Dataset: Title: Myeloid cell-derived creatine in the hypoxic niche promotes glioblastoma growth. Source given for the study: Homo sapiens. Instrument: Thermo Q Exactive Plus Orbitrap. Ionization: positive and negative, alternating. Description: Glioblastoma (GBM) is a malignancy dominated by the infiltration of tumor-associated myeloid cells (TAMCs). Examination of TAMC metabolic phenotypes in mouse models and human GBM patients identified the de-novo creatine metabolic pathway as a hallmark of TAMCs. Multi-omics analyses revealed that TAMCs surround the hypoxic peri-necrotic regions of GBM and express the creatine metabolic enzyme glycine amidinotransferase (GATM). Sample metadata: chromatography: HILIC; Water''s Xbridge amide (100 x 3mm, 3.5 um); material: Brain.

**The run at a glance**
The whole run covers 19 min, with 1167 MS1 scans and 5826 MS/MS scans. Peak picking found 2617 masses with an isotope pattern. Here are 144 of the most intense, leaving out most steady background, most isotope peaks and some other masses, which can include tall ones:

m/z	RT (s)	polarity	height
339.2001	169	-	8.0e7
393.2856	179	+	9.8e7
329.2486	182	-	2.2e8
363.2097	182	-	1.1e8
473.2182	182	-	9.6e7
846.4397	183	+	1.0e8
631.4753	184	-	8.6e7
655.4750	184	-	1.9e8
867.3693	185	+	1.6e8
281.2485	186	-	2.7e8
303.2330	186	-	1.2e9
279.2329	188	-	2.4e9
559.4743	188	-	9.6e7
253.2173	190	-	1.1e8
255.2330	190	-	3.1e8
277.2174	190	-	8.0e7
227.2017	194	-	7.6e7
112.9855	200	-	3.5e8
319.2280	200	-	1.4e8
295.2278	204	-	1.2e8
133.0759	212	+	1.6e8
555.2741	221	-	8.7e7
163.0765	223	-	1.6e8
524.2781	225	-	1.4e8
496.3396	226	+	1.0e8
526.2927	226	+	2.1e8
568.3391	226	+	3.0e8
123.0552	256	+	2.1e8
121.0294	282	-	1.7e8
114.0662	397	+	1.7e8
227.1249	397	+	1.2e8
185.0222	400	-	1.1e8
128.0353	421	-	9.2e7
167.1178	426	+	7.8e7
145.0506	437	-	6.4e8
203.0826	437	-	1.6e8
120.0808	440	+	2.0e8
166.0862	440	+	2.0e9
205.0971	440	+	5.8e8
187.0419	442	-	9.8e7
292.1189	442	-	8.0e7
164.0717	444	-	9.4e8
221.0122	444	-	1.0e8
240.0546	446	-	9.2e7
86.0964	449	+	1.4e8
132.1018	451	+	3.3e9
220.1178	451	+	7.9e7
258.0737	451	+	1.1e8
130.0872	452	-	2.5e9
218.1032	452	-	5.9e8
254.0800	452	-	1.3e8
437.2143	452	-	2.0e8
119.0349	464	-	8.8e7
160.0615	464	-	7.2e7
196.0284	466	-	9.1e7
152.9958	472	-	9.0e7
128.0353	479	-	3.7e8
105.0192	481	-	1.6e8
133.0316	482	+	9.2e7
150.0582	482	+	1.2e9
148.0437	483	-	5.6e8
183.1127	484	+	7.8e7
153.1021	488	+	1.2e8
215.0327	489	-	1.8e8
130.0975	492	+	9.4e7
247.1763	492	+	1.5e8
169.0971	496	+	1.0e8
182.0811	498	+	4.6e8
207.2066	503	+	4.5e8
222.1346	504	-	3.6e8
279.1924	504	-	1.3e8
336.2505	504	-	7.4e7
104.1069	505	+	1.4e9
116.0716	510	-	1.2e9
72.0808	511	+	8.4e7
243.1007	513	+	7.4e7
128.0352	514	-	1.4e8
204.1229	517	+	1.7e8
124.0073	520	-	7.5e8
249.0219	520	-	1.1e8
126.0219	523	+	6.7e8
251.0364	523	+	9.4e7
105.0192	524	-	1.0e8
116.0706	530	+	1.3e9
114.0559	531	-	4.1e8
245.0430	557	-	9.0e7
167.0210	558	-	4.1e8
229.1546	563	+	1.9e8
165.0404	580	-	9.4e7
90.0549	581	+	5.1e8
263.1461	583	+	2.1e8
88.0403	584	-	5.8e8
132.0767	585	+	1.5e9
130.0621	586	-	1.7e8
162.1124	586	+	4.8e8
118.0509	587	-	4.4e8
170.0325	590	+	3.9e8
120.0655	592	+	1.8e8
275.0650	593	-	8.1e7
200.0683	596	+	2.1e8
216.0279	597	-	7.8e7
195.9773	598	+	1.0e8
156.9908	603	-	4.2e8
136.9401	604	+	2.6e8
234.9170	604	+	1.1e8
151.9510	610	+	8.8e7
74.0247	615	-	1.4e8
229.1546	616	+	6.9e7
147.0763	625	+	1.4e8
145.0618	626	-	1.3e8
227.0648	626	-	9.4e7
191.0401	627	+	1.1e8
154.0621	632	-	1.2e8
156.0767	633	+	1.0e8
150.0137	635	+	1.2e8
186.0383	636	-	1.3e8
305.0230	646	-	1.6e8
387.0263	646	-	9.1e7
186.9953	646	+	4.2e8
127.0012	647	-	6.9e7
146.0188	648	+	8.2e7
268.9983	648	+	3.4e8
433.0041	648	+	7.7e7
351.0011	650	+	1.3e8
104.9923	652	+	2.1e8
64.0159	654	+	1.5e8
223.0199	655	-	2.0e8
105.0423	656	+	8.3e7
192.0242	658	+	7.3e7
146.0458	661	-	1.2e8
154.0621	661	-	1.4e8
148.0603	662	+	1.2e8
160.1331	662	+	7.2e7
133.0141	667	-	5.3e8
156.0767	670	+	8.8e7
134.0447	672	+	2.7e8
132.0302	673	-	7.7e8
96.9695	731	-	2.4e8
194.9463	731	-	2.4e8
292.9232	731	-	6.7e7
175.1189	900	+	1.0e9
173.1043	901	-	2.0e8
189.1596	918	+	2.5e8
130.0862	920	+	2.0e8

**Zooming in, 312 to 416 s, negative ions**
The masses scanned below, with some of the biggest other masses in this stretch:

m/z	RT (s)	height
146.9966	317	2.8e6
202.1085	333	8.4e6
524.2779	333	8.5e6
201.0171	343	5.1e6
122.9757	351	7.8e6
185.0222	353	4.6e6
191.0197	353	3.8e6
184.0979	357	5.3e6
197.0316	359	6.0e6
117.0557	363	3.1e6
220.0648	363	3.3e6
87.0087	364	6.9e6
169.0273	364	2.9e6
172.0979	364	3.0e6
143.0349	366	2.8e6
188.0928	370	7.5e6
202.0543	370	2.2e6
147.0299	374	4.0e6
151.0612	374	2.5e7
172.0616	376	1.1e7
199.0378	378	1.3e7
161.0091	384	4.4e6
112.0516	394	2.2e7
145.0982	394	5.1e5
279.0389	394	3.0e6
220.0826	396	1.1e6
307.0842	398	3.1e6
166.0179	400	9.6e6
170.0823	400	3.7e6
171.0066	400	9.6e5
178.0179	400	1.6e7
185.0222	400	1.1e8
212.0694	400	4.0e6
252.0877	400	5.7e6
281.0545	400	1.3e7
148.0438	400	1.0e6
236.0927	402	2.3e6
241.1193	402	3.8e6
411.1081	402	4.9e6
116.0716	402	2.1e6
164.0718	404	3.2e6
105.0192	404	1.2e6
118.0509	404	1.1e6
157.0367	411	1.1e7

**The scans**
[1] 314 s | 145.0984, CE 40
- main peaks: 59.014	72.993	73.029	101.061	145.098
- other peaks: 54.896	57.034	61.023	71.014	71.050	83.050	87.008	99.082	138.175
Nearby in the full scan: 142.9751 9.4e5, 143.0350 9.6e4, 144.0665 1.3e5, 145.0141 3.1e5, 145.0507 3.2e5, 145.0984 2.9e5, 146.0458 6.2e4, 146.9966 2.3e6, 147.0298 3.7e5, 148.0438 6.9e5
Peaks explained: 101.061 C5H9O2-, 73.029 C3H5O2-, 59.014 C2H3O2-. Composition C6H13N2O2-; not identified further. (p = 0.98)

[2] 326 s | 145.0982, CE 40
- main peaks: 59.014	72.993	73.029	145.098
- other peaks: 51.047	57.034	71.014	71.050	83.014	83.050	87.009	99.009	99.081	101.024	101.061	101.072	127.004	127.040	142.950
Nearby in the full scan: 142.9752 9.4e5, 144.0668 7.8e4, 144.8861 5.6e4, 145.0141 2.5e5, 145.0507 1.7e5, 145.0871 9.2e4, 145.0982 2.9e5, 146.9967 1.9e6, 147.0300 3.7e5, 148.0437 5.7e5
Fragments: 101.061 C5H9O2-, 73.029 C3H5O2-, 71.014 C3H3O2-, 59.014 C2H3O2-. Composition C6H13N2O2-; not identified further. (p = 0.98)

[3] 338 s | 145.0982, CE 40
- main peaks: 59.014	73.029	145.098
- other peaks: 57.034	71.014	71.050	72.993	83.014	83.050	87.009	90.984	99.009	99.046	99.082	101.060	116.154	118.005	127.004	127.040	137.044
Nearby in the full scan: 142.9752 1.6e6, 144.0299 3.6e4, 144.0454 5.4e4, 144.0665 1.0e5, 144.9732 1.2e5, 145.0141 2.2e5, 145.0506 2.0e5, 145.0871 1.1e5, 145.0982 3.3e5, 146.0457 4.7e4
Composition C6H13N2O2-; not identified further. (p = 0.98)

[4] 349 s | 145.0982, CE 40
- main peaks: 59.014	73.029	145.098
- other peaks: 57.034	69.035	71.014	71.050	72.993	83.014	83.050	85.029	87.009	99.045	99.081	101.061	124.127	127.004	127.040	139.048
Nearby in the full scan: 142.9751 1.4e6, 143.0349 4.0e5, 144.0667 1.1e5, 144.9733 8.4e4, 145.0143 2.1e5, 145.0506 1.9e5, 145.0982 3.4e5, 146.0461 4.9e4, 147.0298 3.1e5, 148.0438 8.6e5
Assigned ions: 101.061 C5H9O2-, 73.029 C3H5O2-, 59.014 C2H3O2-. Composition C6H13N2O2-; not identified further. (p = 0.98)

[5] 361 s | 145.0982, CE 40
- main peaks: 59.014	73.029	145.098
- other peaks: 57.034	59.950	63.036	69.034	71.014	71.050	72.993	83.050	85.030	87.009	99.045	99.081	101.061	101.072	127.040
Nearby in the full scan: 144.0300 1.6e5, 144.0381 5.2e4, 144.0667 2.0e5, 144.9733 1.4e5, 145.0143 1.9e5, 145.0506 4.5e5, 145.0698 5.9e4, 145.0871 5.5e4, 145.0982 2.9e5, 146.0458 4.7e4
Fragment formulas: 101.061 C5H9O2-, 73.029 C3H5O2-, 59.014 C2H3O2-, 57.034 C3H5O-. Composition C6H13N2O2-; not identified further. (p = 1.00)

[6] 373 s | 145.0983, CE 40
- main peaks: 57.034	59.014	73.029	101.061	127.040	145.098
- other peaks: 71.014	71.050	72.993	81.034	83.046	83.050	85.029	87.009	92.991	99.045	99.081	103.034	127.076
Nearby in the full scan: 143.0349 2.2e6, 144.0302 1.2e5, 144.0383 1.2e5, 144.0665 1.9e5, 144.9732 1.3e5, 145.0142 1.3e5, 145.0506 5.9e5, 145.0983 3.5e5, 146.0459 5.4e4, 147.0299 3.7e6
Fragments: 101.061 C5H9O2-, 85.029 C4H5O2-, 83.050 C5H7O-, 73.029 C3H5O2-, 59.014 C2H3O2-, 57.034 C3H5O-. Composition C6H13N2O2-; not identified further. (p = 1.00)

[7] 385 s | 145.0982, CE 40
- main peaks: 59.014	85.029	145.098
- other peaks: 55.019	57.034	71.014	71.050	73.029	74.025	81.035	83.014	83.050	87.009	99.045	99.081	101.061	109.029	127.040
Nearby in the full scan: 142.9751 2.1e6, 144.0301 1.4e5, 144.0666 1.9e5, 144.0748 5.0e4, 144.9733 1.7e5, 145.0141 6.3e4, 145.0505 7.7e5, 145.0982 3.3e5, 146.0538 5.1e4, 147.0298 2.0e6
Peaks explained: 101.061 C5H9O2-, 85.029 C4H5O2-, 83.050 C5H7O-, 71.014 C3H3O2-, 59.014 C2H3O2-, 57.034 C3H5O-. Composition C6H13N2O2-; not identified further. (p = 0.99)

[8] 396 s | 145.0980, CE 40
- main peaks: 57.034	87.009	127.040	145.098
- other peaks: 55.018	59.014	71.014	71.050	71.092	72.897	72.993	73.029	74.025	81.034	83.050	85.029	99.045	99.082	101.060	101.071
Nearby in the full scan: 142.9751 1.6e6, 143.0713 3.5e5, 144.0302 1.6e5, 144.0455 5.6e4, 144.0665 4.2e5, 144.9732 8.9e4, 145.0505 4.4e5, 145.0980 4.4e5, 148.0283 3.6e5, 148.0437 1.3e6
Peaks explained: 101.060 C5H9O2-, 59.014 C2H3O2-, 57.034 C3H5O-. Composition C6H13N2O2-; not identified further. (p = 1.00) The spectrum may be mixed.

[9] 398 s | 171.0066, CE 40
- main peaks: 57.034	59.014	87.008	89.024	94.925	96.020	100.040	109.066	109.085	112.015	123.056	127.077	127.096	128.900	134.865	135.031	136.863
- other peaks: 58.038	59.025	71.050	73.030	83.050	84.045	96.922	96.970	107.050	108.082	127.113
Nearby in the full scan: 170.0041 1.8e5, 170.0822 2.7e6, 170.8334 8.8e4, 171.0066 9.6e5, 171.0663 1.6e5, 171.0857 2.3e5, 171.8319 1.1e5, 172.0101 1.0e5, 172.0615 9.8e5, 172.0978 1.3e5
By mass alone: 135.031 C5H3N4O-, 96.020 C3H2N3O-, 89.024 C3H5O3-, 59.014 C2H3O2-, 57.034 C3H5O-. Often a marker: 89.024 (lactate); isomers are possible.

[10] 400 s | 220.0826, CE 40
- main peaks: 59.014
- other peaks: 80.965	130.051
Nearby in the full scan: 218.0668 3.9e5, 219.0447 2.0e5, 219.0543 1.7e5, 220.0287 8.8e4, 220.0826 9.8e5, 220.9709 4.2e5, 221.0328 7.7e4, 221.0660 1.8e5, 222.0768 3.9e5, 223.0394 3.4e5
By mass alone: 59.014 C2H3O2-. Candidate ion formulas, none certain: C8H14NO6-, score 0.89.

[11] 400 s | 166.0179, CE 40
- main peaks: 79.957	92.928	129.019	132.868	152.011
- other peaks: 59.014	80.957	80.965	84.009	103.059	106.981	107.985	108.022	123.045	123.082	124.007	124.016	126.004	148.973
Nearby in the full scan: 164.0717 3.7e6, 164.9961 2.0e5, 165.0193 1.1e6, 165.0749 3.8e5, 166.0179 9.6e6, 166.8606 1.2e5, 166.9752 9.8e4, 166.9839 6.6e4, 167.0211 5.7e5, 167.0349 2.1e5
Best ion formula, uncertain: C4H8NO4S-. The call may need more than this one scan. Some main peaks are unassigned, so the spectrum may be mixed.

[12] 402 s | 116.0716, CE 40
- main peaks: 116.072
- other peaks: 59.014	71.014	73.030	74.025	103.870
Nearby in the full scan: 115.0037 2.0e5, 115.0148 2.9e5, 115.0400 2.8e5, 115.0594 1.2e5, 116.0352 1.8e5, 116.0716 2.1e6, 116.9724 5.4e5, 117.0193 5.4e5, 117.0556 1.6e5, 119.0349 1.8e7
Assigned ions: 74.025 C2H4NO2-, 73.030 C3H5O2-, 71.014 C3H3O2-, 59.014 C2H3O2-. Composition C5H10NO2-; not identified further. (p = 1.00)

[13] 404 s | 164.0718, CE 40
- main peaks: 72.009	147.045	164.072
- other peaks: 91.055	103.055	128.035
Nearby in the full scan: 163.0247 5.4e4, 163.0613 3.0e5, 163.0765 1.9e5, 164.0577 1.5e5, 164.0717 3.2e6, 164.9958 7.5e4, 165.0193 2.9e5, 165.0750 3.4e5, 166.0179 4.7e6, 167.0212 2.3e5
Neutral losses: NH3 to 147.045. Assigned ions: 147.045 C9H7O2-, 72.009 C2H2NO2-. [M-H]- of C9H11NO2; best candidate, uncertain: Phenylalanine, NC(Cc1ccccc1)C(=O)O. (p = 0.66). Likely class: Carboxylic acids and derivatives.
Possible structures for C9H11NO2 [M-H]- (probability):
- 0.66 Phenylalanine, NC(Cc1ccccc1)C(=O)O
- 0.34 not listed

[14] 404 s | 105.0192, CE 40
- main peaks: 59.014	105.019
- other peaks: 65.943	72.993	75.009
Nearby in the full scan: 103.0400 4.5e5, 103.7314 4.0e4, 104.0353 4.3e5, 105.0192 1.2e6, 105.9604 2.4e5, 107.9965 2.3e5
Peaks explained: 75.009 C2H3O3-, 72.993 C2HO3-, 59.014 C2H3O2-. Composition C3H5O4-; not identified further. (p = 1.00)

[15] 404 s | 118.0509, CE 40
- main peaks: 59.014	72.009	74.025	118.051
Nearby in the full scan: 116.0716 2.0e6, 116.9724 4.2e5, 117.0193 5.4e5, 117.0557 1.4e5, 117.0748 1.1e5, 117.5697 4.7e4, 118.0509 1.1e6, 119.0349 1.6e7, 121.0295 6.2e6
Fragment formulas: 74.025 C2H4NO2-, 59.014 C2H3O2-. Ion C4H8NO3-, likely [M-H]- of C4H9NO3; structure open. (p = 0.94). Likely class: Carboxylic acids and derivatives.
Possible structures for C4H9NO3 [M-H]- (probability):
- 0.44 threonine, CC(O)C(N)C(=O)O
- 0.09 N-hydroxy-N-(2-hydroxyethyl)acetamide, CC(=O)N(O)CCO
- 0.08 .gamma.-Amino-.beta.-hydroxybutyric acid, NCC(O)CC(=O)O
- 0.08 N-ethoxy-N-hydroxyacetamide, CCON(O)C(C)=O
- 0.05 N-hydroxy-N-(1-hydroxyethyl)acetamide, CC(=O)N(O)C(C)O
- 0.26 not listed

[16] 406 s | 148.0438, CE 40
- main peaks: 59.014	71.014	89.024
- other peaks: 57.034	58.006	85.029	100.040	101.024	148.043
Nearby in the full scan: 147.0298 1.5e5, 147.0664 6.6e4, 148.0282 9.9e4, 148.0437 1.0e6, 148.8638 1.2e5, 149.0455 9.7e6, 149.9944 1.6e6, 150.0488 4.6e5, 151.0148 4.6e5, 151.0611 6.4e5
By mass alone: 100.040 C4H6NO2-, 85.029 C4H5O2-, 71.014 C3H3O2-, 59.014 C2H3O2-.

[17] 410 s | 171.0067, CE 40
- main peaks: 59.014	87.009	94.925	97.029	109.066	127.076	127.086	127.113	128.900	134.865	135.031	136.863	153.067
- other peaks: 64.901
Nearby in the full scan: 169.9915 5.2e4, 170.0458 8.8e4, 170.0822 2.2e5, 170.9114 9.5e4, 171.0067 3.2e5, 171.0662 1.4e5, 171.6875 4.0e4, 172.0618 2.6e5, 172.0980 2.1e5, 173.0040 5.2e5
Neutral losses: HCl to 135.031. By mass alone: 135.031 C5H3N4O-, 59.014 C2H3O2-.

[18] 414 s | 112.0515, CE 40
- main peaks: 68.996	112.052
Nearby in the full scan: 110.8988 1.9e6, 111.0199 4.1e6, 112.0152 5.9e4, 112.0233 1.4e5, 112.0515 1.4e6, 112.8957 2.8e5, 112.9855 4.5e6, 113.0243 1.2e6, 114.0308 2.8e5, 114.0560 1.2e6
Best ion formula, uncertain: C4H6N3O-. A better scan would help confirm this.

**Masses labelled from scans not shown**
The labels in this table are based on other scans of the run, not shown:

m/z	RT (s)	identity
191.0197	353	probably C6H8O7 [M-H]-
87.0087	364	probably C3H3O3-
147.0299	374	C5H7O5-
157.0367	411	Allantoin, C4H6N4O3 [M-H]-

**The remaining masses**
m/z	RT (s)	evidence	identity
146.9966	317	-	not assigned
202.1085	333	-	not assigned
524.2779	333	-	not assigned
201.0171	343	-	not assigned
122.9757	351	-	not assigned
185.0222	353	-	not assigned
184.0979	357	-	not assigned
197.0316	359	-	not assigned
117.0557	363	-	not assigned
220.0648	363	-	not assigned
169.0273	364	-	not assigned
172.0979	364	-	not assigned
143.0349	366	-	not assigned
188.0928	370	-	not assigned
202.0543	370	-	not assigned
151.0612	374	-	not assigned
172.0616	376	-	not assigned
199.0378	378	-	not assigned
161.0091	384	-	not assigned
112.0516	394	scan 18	tentatively C4H6N3O-
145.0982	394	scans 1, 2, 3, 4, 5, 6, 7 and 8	C6H13N2O2-
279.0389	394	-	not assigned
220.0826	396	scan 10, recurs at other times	not assigned (perhaps background, or a peak's tail)
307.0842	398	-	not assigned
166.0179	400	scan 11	tentatively C4H8NO4S- (the spectrum may be mixed)
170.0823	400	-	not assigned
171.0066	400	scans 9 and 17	not assigned
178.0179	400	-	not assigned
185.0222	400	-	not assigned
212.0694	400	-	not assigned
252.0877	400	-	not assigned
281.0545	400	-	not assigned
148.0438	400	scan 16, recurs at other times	not assigned (perhaps background, or a peak's tail)
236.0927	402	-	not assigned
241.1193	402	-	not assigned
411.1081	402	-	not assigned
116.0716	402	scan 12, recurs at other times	C5H10NO2- (perhaps background, or a peak's tail)
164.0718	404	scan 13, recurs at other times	tentatively Phenylalanine, C9H11NO2 [M-H]- (perhaps background, or a peak's tail)
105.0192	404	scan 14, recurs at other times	C3H5O4- (perhaps background, or a peak's tail)
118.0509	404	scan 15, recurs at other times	probably C4H9NO3 [M-H]- (perhaps background, or a peak's tail)